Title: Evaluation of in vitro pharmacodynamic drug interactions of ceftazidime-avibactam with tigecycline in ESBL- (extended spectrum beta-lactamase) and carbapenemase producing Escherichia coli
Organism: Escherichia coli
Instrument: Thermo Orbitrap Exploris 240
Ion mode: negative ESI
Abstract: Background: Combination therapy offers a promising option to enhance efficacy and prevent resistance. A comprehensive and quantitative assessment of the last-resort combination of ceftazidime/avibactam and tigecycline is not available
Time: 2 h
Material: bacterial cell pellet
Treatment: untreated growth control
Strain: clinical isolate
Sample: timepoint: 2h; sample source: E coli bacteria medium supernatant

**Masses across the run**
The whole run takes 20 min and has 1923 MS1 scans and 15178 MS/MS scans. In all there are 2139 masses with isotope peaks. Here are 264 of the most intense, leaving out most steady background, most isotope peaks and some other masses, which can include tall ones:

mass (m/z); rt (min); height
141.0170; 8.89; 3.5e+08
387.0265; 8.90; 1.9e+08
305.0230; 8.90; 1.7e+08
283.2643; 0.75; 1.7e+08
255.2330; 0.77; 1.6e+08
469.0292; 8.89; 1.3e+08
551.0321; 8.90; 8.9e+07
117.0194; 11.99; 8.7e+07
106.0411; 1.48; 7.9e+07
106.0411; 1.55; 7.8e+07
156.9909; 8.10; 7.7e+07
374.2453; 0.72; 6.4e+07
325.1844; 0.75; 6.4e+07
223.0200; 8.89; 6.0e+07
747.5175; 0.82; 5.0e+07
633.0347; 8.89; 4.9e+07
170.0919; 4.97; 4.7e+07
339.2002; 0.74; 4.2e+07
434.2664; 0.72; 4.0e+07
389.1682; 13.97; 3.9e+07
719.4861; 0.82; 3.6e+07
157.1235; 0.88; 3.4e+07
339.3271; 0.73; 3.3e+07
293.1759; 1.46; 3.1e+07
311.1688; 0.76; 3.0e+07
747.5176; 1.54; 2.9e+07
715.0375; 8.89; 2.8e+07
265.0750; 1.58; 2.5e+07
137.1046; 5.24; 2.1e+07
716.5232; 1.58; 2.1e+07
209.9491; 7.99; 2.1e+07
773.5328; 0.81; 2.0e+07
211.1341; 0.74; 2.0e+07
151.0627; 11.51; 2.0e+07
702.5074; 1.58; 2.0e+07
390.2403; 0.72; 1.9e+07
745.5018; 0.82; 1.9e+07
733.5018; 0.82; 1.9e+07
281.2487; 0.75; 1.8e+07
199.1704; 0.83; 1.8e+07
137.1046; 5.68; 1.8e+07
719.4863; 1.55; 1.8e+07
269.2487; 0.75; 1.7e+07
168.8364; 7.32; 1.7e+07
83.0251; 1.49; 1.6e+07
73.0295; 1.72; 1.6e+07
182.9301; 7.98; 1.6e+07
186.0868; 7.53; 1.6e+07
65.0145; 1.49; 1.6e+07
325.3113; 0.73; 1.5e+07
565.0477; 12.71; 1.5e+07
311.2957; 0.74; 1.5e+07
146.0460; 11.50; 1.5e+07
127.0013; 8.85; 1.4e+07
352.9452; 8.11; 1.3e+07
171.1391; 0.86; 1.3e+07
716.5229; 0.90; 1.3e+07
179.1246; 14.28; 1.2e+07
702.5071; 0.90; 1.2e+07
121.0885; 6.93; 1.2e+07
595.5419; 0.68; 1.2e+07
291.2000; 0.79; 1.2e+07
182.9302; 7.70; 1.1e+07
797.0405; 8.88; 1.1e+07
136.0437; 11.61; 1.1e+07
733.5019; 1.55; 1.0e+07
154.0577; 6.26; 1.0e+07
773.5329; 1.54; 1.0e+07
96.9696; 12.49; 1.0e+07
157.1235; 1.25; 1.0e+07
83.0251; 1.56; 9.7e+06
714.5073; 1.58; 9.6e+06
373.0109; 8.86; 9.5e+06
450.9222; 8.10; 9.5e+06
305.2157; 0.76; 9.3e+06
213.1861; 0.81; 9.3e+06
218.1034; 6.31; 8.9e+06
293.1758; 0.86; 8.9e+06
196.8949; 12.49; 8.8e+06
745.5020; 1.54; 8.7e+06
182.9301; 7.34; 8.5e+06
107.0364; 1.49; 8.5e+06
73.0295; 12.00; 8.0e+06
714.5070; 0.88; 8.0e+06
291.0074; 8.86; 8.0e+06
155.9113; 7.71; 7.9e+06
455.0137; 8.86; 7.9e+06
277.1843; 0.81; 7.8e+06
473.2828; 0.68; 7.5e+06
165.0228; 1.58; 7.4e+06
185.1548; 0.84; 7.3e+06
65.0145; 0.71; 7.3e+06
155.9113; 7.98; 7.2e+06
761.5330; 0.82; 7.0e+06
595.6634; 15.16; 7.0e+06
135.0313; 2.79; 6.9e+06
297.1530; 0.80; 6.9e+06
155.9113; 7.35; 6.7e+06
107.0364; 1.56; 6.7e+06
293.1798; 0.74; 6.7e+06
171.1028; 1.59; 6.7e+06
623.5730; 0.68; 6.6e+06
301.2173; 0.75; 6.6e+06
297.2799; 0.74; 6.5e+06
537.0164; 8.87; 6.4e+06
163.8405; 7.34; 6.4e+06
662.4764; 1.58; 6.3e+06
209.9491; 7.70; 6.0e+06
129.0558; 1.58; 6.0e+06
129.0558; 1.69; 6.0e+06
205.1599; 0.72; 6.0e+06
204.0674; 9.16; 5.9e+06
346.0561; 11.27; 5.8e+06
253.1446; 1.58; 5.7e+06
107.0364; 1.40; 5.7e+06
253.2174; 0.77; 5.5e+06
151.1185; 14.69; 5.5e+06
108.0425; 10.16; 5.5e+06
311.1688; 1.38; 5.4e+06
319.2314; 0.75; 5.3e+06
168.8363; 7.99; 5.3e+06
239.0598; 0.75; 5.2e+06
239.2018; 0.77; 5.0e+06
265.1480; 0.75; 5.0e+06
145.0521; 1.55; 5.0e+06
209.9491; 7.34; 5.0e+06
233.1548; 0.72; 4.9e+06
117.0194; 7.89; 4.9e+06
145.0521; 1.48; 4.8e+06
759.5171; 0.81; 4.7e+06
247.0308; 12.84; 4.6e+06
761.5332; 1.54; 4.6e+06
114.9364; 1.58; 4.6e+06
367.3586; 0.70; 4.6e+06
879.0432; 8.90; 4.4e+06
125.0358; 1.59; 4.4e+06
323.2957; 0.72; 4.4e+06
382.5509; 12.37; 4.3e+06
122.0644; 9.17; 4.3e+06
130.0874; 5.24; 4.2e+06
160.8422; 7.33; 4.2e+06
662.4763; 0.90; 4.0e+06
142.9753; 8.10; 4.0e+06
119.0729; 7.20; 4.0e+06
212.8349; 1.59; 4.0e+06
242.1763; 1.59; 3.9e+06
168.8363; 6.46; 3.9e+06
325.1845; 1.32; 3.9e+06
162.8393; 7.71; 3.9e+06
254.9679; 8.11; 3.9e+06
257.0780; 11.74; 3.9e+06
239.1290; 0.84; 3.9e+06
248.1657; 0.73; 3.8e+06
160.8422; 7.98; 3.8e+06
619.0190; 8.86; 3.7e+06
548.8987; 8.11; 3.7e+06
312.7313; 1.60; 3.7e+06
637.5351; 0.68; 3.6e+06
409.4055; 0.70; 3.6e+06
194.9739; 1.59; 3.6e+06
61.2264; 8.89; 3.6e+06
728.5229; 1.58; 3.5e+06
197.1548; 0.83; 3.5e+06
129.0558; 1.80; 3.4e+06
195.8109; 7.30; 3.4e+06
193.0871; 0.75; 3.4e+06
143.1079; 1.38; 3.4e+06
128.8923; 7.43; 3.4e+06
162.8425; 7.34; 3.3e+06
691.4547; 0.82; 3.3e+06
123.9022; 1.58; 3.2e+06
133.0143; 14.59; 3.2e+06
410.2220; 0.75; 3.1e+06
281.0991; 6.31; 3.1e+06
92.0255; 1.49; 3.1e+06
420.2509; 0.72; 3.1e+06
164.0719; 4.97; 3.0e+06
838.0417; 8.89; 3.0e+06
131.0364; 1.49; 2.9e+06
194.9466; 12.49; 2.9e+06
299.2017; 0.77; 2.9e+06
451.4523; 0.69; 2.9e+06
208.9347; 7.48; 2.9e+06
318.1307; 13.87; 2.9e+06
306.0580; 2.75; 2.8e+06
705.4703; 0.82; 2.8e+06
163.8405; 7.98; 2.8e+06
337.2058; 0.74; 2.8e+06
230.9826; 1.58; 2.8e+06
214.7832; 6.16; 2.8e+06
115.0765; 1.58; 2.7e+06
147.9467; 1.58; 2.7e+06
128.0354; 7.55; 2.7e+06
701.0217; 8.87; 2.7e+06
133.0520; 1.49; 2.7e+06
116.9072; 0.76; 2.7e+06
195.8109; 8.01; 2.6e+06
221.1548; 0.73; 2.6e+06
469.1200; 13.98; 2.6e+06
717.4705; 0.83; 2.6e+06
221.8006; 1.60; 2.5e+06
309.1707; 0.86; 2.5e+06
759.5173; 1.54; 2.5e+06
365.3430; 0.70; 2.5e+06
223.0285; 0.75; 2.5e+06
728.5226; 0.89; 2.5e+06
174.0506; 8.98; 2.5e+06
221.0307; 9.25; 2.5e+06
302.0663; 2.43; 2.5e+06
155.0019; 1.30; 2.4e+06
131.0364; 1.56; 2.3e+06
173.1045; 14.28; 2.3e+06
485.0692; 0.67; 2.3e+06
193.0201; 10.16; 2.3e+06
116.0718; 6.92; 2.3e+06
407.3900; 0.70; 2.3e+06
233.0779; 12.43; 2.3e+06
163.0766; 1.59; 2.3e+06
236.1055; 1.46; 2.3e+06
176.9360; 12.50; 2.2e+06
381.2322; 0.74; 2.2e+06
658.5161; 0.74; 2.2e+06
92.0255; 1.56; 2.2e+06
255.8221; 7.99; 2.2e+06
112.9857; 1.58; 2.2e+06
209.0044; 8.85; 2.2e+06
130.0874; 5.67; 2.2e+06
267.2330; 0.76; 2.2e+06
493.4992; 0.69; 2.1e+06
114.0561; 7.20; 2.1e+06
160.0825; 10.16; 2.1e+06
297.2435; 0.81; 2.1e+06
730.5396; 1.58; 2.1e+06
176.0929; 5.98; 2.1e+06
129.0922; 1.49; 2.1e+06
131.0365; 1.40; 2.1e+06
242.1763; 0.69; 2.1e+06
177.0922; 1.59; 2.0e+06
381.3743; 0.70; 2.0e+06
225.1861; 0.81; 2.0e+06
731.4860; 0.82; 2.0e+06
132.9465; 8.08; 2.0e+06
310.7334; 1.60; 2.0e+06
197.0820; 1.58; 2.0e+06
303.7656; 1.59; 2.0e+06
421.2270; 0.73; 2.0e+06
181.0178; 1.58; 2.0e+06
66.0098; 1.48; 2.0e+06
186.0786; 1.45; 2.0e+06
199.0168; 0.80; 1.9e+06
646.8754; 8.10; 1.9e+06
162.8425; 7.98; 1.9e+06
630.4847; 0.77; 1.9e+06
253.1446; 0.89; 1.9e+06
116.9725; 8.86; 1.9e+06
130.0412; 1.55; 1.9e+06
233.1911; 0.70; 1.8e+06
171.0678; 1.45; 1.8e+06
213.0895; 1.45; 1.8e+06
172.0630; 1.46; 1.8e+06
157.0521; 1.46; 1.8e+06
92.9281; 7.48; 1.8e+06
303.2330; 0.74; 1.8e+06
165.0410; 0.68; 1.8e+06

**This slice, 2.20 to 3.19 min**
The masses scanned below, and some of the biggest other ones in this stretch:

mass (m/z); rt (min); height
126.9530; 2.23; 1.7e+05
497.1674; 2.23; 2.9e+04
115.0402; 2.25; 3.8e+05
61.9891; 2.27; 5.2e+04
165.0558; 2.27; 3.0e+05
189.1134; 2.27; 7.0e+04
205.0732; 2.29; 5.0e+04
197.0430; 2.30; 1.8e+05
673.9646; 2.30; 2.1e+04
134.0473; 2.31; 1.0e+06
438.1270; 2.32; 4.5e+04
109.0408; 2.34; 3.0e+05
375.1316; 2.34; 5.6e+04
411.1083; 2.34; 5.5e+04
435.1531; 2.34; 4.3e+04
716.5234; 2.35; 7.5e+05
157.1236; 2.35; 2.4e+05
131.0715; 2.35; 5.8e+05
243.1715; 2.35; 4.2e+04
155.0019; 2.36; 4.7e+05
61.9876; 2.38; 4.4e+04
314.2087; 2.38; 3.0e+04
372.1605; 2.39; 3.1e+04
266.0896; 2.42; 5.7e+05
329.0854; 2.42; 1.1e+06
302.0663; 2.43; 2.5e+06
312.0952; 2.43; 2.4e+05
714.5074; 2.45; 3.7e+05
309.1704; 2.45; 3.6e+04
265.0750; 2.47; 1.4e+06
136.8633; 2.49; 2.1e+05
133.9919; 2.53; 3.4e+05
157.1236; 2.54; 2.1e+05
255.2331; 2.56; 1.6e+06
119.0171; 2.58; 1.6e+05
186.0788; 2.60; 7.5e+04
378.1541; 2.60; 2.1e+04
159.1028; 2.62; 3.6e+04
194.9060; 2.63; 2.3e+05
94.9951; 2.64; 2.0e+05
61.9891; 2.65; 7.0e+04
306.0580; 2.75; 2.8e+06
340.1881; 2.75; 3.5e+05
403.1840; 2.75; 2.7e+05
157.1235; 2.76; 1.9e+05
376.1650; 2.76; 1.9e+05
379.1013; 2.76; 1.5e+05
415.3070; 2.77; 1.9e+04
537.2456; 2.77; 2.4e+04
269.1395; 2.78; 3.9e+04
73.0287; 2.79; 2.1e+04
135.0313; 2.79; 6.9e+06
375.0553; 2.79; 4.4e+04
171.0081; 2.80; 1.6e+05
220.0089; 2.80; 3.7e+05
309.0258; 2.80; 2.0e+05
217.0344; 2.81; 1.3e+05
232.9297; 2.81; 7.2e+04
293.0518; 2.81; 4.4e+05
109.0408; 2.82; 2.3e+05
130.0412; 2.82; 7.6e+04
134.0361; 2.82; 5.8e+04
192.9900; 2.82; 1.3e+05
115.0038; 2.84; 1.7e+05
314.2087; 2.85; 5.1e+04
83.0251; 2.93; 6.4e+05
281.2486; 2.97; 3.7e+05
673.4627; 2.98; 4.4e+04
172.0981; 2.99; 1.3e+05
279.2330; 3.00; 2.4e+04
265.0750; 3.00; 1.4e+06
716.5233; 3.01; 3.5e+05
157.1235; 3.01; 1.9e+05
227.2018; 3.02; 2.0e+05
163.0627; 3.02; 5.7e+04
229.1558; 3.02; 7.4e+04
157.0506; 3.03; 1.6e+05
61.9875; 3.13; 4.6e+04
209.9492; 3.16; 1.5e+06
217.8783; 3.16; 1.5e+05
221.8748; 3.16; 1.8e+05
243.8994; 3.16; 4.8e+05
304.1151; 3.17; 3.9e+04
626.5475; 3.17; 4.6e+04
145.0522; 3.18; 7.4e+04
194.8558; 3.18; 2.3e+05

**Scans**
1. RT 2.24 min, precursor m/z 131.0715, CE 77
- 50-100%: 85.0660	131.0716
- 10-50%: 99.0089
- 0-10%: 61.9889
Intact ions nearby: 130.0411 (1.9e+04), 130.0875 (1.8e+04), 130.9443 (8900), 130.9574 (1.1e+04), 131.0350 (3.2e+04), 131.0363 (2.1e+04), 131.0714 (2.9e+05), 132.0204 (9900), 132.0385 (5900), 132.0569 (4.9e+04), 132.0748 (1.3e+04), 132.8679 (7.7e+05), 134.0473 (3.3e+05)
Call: Composition C6H11O3-; not identified further.
Peak assignments:
85.0660: C5H9O- (CH2O2 lost)
131.0716: precursor

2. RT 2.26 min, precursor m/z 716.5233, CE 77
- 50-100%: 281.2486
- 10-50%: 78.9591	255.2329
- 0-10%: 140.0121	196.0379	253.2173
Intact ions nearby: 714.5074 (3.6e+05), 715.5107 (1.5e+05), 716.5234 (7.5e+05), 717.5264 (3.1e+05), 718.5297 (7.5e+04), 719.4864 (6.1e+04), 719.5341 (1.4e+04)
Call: PE 16:0_18:1, C39H76NO8P, [M-H]-; phosphatidylethanolamine by its class-specific fragments.
Peak assignments:
78.9591: O3P-
140.0121: C2H7NO4P-
253.2173: C16H29O2-
255.2329: C16H31O2-
281.2486: C18H33O2-

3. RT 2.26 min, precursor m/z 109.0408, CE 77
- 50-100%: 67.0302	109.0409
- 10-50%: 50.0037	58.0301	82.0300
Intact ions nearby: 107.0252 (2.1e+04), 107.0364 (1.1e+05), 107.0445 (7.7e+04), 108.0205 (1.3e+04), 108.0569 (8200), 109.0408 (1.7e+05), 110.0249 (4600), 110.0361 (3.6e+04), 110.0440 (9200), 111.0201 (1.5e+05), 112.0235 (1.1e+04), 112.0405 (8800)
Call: Ion C5H5N2O-, likely [M-H]- of C5H6N2O; structure open.
Possible structures for C5H6N2O [M-H]- (probability):
N-[(Z)-2-cyanoethenyl]acetamide, CC(=O)NC=CC#N, p=0.36
N-(1-cyanoethenyl)acetamide, C=C(C#N)NC(C)=O, p=0.12
1-Acetylimidazole, CC(=O)n1ccnc1, p=0.04
not listed, p=0.48
Peak assignments:
50.0037: C3N- (C2H5NO lost)
67.0302: C3H3N2- (C2H2O lost)
82.0300: C4H4NO- (HCN lost)
109.0409: precursor

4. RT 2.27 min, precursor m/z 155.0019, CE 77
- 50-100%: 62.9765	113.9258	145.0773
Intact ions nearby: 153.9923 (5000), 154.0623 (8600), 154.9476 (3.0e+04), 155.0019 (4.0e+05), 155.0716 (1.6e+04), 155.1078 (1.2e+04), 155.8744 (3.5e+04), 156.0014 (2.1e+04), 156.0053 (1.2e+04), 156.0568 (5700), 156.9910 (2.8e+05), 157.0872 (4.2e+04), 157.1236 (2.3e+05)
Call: Tentative composition C3H7O5S-. A better scan would help confirm this. Much of the strong signal is not assigned to this ion.

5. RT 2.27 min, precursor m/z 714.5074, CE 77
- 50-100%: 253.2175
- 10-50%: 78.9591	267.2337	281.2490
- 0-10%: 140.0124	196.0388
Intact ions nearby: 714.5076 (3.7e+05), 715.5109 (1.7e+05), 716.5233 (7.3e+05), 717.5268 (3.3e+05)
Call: phosphatidylethanolamine; PE 16:1_18:1; C39H74NO8P; [M-H]-.
Peak assignments:
78.9591: O3P-
140.0124: C2H7NO4P-
253.2175: C16H29O2-
267.2337: C17H31O2-
281.2490: C18H33O2-

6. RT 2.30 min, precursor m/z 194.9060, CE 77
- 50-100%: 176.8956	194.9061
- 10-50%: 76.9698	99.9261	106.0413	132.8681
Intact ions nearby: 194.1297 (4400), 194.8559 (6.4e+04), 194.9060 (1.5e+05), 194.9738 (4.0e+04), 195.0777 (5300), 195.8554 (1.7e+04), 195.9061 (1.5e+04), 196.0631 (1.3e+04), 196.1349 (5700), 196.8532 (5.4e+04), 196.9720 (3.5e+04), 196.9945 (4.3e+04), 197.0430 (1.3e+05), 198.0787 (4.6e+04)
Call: Reads as inorganic or metal-containing ion.

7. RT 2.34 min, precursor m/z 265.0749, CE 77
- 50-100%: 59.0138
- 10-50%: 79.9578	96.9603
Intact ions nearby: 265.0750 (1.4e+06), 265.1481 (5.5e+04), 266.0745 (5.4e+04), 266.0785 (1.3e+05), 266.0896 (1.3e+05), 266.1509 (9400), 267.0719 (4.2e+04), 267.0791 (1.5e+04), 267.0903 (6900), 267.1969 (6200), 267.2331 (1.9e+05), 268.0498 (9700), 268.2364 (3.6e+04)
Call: Tentative composition C10H17O6S-. A better scan would help confirm this.
Peak assignments:
59.0138: C2H3O2-
96.9603: HO4S-

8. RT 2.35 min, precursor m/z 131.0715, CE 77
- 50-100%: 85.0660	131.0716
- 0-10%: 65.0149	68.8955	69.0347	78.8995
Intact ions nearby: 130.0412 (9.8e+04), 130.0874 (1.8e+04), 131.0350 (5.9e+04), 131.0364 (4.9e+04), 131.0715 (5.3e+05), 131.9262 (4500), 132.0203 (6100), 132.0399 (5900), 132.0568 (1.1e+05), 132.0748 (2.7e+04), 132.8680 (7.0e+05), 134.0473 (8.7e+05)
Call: Composition C6H11O3-; not identified further.
Peak assignments:
69.0347: C4H5O- (C2H6O2 lost)
85.0660: C5H9O- (CH2O2 lost)
131.0716: precursor

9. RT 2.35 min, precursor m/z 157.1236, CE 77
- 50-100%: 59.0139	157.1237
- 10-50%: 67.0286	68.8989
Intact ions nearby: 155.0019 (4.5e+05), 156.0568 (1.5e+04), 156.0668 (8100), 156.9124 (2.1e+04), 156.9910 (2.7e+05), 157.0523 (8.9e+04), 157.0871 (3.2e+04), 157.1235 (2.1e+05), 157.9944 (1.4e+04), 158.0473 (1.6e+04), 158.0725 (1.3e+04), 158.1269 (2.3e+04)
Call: Ion C9H17O2-, likely [M-H]- of C9H18O2; structure open. The spectrum may be mixed.
Peak assignments:
59.0139: C2H3O2- (C7H14 lost)
157.1237: precursor

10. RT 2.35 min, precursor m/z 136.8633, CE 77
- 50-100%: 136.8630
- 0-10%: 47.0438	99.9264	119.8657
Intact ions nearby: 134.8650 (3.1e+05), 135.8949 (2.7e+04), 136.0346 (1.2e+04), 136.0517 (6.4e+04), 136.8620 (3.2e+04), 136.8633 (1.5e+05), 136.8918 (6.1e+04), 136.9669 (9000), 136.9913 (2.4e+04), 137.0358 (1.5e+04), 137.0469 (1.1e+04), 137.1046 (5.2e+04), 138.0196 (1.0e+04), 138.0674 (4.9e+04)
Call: Reads as inorganic or metal-containing ion. A better scan would help confirm this. The spectrum may be mixed.

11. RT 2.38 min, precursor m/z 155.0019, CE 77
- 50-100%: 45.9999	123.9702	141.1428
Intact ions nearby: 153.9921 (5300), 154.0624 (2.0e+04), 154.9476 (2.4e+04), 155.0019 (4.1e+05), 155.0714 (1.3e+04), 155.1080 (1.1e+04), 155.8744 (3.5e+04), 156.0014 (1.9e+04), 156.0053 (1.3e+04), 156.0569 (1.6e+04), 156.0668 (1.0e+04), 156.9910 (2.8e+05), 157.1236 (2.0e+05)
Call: Tentative composition C3H7O5S-. A better scan would help confirm this. Much of the strong signal is not assigned to this ion.

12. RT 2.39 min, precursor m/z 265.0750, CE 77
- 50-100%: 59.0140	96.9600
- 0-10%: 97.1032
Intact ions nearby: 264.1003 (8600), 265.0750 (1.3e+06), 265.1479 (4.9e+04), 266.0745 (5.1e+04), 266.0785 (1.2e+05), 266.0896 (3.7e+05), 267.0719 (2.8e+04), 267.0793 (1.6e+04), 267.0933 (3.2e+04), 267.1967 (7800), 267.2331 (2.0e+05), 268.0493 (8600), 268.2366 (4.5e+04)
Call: Ion C10H17O6S-, likely [M-H]- of C10H18O6S; structure open.
Peak assignments:
59.0140: C2H3O2-
96.9600: HO4S-
97.1032: C7H13-

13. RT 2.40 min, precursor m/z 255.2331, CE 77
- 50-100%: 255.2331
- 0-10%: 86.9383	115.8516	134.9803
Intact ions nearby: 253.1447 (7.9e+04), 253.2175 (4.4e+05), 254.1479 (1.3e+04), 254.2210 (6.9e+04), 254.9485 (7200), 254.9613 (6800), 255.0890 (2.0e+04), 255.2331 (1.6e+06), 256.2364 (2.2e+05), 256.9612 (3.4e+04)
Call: Composition C16H31O2-; not identified further. Possibly formed in the source.

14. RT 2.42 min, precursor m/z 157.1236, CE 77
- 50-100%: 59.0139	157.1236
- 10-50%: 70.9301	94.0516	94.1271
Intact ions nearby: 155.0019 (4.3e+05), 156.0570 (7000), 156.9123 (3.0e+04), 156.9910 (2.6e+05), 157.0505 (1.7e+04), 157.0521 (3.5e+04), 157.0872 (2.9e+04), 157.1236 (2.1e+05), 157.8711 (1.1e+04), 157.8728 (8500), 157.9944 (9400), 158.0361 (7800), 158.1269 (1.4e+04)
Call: Ion C9H17O2-, likely [M-H]- of C9H18O2; structure open. The spectrum may be mixed.
Possible structures for C9H18O2 [M-H]- (probability):
Heptyl acetate, CCCCCCCOC(C)=O, p=0.28
not listed, p=0.72
Peak assignments:
59.0139: C2H3O2- (C7H14 lost)
157.1236: precursor

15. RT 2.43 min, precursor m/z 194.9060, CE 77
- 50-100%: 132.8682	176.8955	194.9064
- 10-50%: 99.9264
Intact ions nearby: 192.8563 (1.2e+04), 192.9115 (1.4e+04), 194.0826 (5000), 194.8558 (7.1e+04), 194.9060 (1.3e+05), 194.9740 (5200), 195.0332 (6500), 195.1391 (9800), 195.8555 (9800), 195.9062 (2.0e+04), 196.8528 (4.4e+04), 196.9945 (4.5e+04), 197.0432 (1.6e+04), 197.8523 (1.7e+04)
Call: Reads as inorganic or metal-containing ion. A better scan would help confirm this.

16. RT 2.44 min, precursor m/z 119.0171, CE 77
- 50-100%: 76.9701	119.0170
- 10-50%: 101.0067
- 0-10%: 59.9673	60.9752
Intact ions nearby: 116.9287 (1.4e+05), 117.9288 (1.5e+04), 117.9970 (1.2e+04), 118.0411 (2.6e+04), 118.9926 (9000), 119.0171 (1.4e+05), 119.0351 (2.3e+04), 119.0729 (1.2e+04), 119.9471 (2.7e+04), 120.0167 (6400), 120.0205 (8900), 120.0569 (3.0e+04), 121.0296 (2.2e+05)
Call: Tentative composition C4H7O2S-.
Peak assignments:
60.9752: CHOS- (C3H6O lost)
76.9701: CHO2S- (C3H6 lost)
101.0067: C4H5OS- (H2O lost)
119.0170: precursor

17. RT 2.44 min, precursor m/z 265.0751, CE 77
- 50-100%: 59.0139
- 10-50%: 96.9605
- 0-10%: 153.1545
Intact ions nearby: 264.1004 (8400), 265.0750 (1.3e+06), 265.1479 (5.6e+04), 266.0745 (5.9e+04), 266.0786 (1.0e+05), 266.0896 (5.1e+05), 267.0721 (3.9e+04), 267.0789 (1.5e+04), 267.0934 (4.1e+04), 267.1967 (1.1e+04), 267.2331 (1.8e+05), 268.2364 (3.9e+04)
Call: Ion C10H17O6S-, likely [M-H]- of C10H18O6S; structure open.
Peak assignments:
59.0139: C2H3O2-
96.9605: HO4S-

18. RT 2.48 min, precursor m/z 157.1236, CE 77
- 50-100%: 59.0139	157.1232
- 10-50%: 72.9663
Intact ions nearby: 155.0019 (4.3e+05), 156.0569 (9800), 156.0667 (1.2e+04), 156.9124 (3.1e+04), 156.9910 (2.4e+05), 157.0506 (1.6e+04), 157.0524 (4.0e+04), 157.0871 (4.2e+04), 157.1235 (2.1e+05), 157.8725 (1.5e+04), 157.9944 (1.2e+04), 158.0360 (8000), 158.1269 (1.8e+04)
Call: Ion C9H17O2-, likely [M-H]- of C9H18O2; structure open. A better scan would help confirm this. The spectrum may be mixed.
Possible structures for C9H18O2 [M-H]- (probability):
Heptyl acetate, CCCCCCCOC(C)=O, p=0.26
not listed, p=0.74
Peak assignments:
59.0139: C2H3O2- (C7H14 lost)
157.1232: precursor

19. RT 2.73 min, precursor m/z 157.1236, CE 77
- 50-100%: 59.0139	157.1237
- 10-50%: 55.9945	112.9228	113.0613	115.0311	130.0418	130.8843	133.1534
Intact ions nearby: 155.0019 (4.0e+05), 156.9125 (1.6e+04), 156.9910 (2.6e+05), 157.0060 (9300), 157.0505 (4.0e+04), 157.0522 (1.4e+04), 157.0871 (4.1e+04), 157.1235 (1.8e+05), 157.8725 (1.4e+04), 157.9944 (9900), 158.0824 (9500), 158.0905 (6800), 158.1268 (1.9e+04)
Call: Ion C9H17O2-, likely [M-H]- of C9H18O2; structure open.
Possible structures for C9H18O2 [M-H]- (probability):
3,5,5-trimethyl-hexanoic acid, CC(CC(=O)O)CC(C)(C)C, p=0.33
Heptyl acetate, CCCCCCCOC(C)=O, p=0.03
not listed, p=0.64
Peak assignments:
59.0139: C2H3O2- (C7H14 lost)
113.0613: C6H9O2- (C3H8 lost)
157.1237: precursor

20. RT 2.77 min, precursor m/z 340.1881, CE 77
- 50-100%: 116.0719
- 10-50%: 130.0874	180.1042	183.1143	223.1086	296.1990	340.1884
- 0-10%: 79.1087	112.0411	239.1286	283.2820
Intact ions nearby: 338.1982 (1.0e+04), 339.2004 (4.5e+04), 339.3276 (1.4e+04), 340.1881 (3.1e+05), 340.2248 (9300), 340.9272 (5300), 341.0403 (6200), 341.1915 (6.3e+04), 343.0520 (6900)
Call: Composition C16H26N3O5-; not identified further.
Peak assignments:
112.0411: C5H6NO2-
116.0719: C5H10NO2-
130.0874: C6H12NO2-
183.1143: C9H15N2O2-
223.1086: C11H15N2O3-
239.1286: C13H19O4-
296.1990: C15H26N3O3- (CO2 lost)
340.1884: precursor

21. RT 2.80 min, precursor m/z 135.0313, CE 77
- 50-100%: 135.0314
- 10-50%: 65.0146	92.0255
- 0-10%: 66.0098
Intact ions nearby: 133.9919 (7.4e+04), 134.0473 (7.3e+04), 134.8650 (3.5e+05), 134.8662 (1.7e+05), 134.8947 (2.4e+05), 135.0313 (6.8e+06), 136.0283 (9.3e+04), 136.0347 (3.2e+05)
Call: Composition C5H3N4O-; not identified further. Likely class: Imidazopyrimidines.
Peak assignments:
65.0146: C3HN2- (C2H2N2O lost)
92.0255: C4H2N3- (HNCO lost)
135.0314: precursor

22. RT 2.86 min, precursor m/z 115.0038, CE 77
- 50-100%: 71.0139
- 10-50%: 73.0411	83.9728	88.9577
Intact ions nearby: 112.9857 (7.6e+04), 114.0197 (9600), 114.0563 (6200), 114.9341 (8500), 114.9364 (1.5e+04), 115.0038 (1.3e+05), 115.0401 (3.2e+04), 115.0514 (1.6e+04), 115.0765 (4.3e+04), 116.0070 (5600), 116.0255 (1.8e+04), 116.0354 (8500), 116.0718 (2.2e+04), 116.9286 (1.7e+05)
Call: Ion C4H3O4-, likely [M-H]- of C4H4O4; structure open.
Possible structures for C4H4O4 [M-H]- (probability):
Fumaric acid, O=C(O)C=CC(=O)O, p=0.48
2-methyl-3-oxooxirane-2-carboxylic acid, CC1(C(=O)O)OC1=O, p=0.06
3-hydroxy-4-oxobut-2-enoic acid, O=CC(O)=CC(=O)O, p=0.05
not listed, p=0.41
Peak assignments:
71.0139: C3H3O2- (CO2 lost)

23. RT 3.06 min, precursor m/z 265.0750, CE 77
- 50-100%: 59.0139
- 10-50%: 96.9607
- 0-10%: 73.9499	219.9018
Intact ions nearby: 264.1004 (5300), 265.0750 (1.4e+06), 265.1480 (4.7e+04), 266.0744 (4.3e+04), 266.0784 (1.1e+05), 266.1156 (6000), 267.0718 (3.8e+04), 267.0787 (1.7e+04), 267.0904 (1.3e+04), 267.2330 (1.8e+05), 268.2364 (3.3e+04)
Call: Tentative composition C10H17O6S-.
Peak assignments:
59.0139: C2H3O2-
96.9607: HO4S-

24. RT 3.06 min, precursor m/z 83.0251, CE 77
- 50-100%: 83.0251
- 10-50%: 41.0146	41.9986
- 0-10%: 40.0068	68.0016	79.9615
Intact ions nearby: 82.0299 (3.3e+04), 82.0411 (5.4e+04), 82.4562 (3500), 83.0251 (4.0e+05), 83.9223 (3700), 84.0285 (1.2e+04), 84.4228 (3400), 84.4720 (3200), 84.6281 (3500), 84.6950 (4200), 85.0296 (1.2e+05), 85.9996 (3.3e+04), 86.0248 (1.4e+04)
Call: Ion C3H3N2O-, likely [M-H]- of C3H4N2O; structure open.
Possible structures for C3H4N2O [M-H]- (probability):
N-cyanoacetamide, CC(=O)NC#N, p=0.43
not listed, p=0.57
Peak assignments:
41.9986: CNO- (C2H3N lost)
68.0016: C2N2O-•
83.0251: precursor

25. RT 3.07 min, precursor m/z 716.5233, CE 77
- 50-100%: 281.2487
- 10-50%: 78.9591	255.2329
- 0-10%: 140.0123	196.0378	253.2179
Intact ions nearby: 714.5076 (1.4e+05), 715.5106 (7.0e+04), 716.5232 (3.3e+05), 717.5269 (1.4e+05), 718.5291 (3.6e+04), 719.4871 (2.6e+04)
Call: Level 3: PE 16:0_18:1 | C39H76NO8P | [M-H]-.
Peak assignments:
78.9591: O3P-
140.0123: C2H7NO4P-
253.2179: C16H29O2-
255.2329: C16H31O2-
281.2487: C18H33O2-

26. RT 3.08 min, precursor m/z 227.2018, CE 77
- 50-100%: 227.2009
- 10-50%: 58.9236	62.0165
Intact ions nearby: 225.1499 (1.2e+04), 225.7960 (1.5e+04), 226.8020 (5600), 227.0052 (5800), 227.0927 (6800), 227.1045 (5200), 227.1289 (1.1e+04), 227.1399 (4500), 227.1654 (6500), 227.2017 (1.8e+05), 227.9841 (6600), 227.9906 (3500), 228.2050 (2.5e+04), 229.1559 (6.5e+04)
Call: Composition C14H27O2-; not identified further. A better scan would help confirm this.

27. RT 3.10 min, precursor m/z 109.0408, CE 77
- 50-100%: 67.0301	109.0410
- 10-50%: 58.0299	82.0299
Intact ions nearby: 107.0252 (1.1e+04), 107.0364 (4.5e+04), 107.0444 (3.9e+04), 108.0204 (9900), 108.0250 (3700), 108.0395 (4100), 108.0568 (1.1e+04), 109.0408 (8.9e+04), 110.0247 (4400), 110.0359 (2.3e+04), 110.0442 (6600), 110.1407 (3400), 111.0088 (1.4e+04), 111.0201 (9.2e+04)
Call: Ion C5H5N2O-, likely [M-H]- of C5H6N2O; structure open.
Possible structures for C5H6N2O [M-H]- (probability):
N-[(Z)-2-cyanoethenyl]acetamide, CC(=O)NC=CC#N, p=0.36
N-(1-cyanoethenyl)acetamide, C=C(C#N)NC(C)=O, p=0.12
1-Acetylimidazole, CC(=O)n1ccnc1, p=0.04
not listed, p=0.48
Peak assignments:
67.0301: C3H3N2- (C2H2O lost)
82.0299: C4H4NO- (HCN lost)
109.0410: precursor

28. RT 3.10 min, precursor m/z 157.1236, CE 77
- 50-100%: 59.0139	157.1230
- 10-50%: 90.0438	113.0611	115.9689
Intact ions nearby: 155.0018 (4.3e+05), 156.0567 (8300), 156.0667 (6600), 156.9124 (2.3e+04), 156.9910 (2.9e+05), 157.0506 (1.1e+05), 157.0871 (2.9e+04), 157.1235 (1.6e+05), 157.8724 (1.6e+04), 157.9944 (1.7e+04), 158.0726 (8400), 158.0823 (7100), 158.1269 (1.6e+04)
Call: Ion C9H17O2-, likely [M-H]- of C9H18O2; structure open.
Possible structures for C9H18O2 [M-H]- (probability):
Heptyl acetate, CCCCCCCOC(C)=O, p=0.10
not listed, p=0.90
Peak assignments:
59.0139: C2H3O2- (C7H14 lost)
113.0611: C6H9O2- (C3H8 lost)
157.1230: precursor

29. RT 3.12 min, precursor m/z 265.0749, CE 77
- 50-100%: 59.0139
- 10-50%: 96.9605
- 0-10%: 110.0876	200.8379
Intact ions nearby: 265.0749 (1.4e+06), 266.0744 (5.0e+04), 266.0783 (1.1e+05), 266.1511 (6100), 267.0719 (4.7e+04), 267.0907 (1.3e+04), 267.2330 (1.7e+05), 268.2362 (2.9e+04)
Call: Tentative composition C10H17O6S-.
Peak assignments:
59.0139: C2H3O2-
96.9605: HO4S-

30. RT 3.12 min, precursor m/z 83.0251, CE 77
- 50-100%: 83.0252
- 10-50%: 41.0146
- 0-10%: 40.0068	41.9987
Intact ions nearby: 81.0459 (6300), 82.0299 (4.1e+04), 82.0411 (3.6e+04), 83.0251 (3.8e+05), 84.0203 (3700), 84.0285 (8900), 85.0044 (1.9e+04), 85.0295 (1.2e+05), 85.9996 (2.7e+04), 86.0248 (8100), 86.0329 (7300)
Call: Ion C3H3N2O-, likely [M-H]- of C3H4N2O; structure open.
Possible structures for C3H4N2O [M-H]- (probability):
N-cyanoacetamide, CC(=O)NC#N, p=0.24
not listed, p=0.76
Peak assignments:
41.9987: CNO- (C2H3N lost)
83.0252: precursor

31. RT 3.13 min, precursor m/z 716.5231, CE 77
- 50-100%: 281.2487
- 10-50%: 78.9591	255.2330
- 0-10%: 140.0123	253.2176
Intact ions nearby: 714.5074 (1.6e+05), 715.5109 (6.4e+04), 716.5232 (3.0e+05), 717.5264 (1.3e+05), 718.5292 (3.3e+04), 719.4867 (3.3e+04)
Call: phosphatidylethanolamine; PE 16:0_18:1; C39H76NO8P; [M-H]-.
Peak assignments:
78.9591: O3P-
140.0123: C2H7NO4P-
253.2176: C16H29O2-
255.2330: C16H31O2-
281.2487: C18H33O2-

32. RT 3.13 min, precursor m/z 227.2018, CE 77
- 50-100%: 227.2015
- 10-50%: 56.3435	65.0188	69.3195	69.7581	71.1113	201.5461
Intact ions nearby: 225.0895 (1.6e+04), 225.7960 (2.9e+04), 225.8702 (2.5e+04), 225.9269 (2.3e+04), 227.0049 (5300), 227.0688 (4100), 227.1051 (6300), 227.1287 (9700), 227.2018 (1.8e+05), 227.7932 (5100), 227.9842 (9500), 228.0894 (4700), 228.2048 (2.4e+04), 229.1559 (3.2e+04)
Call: Composition C14H27O2-; not identified further. A better scan would help confirm this.

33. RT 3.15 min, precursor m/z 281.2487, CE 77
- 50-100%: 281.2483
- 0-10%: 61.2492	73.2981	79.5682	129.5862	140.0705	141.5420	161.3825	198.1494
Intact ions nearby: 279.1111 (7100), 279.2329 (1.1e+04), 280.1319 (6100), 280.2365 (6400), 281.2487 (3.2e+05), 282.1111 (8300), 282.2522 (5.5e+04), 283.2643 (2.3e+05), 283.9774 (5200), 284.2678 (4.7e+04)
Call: Composition C18H33O2-; not identified further. A better scan would help confirm this.

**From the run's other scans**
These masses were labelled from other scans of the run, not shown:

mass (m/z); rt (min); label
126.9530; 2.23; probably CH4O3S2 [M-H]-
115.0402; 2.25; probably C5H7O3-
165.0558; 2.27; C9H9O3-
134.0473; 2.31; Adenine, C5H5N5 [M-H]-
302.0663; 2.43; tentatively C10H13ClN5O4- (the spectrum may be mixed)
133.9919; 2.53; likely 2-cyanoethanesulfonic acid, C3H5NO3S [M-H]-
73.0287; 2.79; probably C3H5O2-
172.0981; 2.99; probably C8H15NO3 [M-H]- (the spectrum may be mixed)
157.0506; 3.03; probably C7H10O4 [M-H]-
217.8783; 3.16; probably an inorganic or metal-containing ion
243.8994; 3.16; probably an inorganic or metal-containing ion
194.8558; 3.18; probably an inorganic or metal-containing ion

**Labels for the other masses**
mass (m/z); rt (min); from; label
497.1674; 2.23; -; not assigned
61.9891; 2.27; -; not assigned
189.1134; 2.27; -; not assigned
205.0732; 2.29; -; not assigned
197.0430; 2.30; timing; probably [M+NO3]- of the molecule that gives 134.0473 (Adenine)
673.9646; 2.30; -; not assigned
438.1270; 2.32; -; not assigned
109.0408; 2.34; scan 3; probably C5H6N2O [M-H]-
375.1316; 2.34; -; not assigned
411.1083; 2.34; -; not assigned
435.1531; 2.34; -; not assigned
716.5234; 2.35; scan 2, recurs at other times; PE 16:0_18:1, C39H76NO8P [M-H]- (perhaps background, or a peak's tail)
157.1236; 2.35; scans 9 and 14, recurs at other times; probably C9H18O2 [M-H]- (the spectrum may be mixed) (perhaps background, or a peak's tail)
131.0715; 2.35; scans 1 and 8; C6H11O3-
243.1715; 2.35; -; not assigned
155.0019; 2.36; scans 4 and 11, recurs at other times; tentatively C3H7O5S- (the spectrum may be mixed) (perhaps background, or a peak's tail)
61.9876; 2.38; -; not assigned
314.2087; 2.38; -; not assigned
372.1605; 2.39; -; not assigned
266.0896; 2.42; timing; probably [M-H]- of the molecule that gives 302.0663 (tentatively C10H13N5O4)
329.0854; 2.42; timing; probably [M+NO3]- of the molecule that gives 302.0663 (tentatively C10H13N5O4)
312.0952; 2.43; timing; probably [M+HCOO]- of the molecule that gives 302.0663 (tentatively C10H13N5O4)
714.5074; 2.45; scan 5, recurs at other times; PE 16:1_18:1, C39H74NO8P [M-H]- (perhaps background, or a peak's tail)
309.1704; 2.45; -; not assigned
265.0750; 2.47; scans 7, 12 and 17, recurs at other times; probably C10H18O6S [M-H]- (perhaps background, or a peak's tail)
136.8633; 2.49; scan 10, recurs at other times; probably an inorganic or metal-containing ion (perhaps background, or a peak's tail)
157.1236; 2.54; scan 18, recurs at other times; probably C9H18O2 [M-H]- (the spectrum may be mixed) (perhaps background, or a peak's tail)
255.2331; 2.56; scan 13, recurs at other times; probably C16H31O2- (perhaps background, or a peak's tail)
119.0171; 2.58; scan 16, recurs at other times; tentatively C4H7O2S- (perhaps background, or a peak's tail)
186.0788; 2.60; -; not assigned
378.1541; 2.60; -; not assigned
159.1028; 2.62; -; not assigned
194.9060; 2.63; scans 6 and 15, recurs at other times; probably an inorganic or metal-containing ion (perhaps background, or a peak's tail)
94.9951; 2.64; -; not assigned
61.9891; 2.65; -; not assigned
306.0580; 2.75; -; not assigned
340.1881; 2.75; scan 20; C16H26N3O5-, which with 376.1650 and 403.1840 fits [M-H]- of C16H27N3O5
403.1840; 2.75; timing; probably [M+NO3]- of the molecule that gives 340.1881 (C16H27N3O5)
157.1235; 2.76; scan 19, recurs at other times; probably C9H18O2 [M-H]- (perhaps background, or a peak's tail)
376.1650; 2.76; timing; probably [M+Cl]- of the molecule that gives 340.1881 (C16H27N3O5)
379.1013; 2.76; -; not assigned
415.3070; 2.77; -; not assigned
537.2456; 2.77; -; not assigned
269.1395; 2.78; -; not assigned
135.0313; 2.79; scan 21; C5H3N4O-, which with 171.0081, 217.0344 and 293.0518 fits [M-H]- of C5H4N4O
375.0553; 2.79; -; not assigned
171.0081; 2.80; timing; probably [M+Cl]- of the molecule that gives 135.0313 (C5H4N4O)
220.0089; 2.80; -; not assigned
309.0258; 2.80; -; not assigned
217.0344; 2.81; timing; probably [M-H+CH3COONa]- of the molecule that gives 135.0313 (C5H4N4O)
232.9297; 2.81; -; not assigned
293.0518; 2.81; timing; probably [2M+Na-2H]- of the molecule that gives 135.0313 (C5H4N4O)
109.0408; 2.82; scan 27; probably C5H6N2O [M-H]-
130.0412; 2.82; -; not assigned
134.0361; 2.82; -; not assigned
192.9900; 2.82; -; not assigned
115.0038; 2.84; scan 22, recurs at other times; probably C4H4O4 [M-H]- (perhaps background, or a peak's tail)
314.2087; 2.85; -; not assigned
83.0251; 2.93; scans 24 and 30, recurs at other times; probably C3H4N2O [M-H]- (perhaps background, or a peak's tail)
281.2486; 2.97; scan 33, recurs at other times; probably C18H33O2- (perhaps background, or a peak's tail)
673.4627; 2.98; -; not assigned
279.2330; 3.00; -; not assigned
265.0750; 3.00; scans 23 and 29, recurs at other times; tentatively C10H17O6S- (perhaps background, or a peak's tail)
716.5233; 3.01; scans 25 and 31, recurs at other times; PE 16:0_18:1, C39H76NO8P [M-H]- (perhaps background, or a peak's tail)
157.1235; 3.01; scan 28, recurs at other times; probably C9H18O2 [M-H]- (perhaps background, or a peak's tail)
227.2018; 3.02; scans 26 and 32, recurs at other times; probably C14H27O2- (perhaps background, or a peak's tail)
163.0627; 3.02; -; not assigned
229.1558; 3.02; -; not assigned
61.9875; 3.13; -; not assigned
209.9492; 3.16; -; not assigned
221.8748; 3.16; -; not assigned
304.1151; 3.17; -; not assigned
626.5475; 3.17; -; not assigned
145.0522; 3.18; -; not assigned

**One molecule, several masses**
- At 2.31 min, 2 masses probably come from one molecule, Adenine (C5H5N5): 134.0473 [M-H]- and 197.0430 [M+NO3]-.
- At 2.43 min, 4 masses probably come from one molecule, C10H13N5O4: 302.0663 [M+Cl]-, 266.0896 [M-H]-, 312.0952 [M+HCOO]- and 329.0854 [M+NO3]-.
- At 2.75 min, 3 masses probably come from one molecule, C16H27N3O5: 340.1881 [M-H]-, 376.1650 [M+Cl]- and 403.1840 [M+NO3]-.
- At 2.79 min, 4 masses probably come from one molecule, C5H4N4O: 135.0313 [M-H]-, 171.0081 [M+Cl]-, 217.0344 [M-H+CH3COONa]- and 293.0518 [2M+Na-2H]-.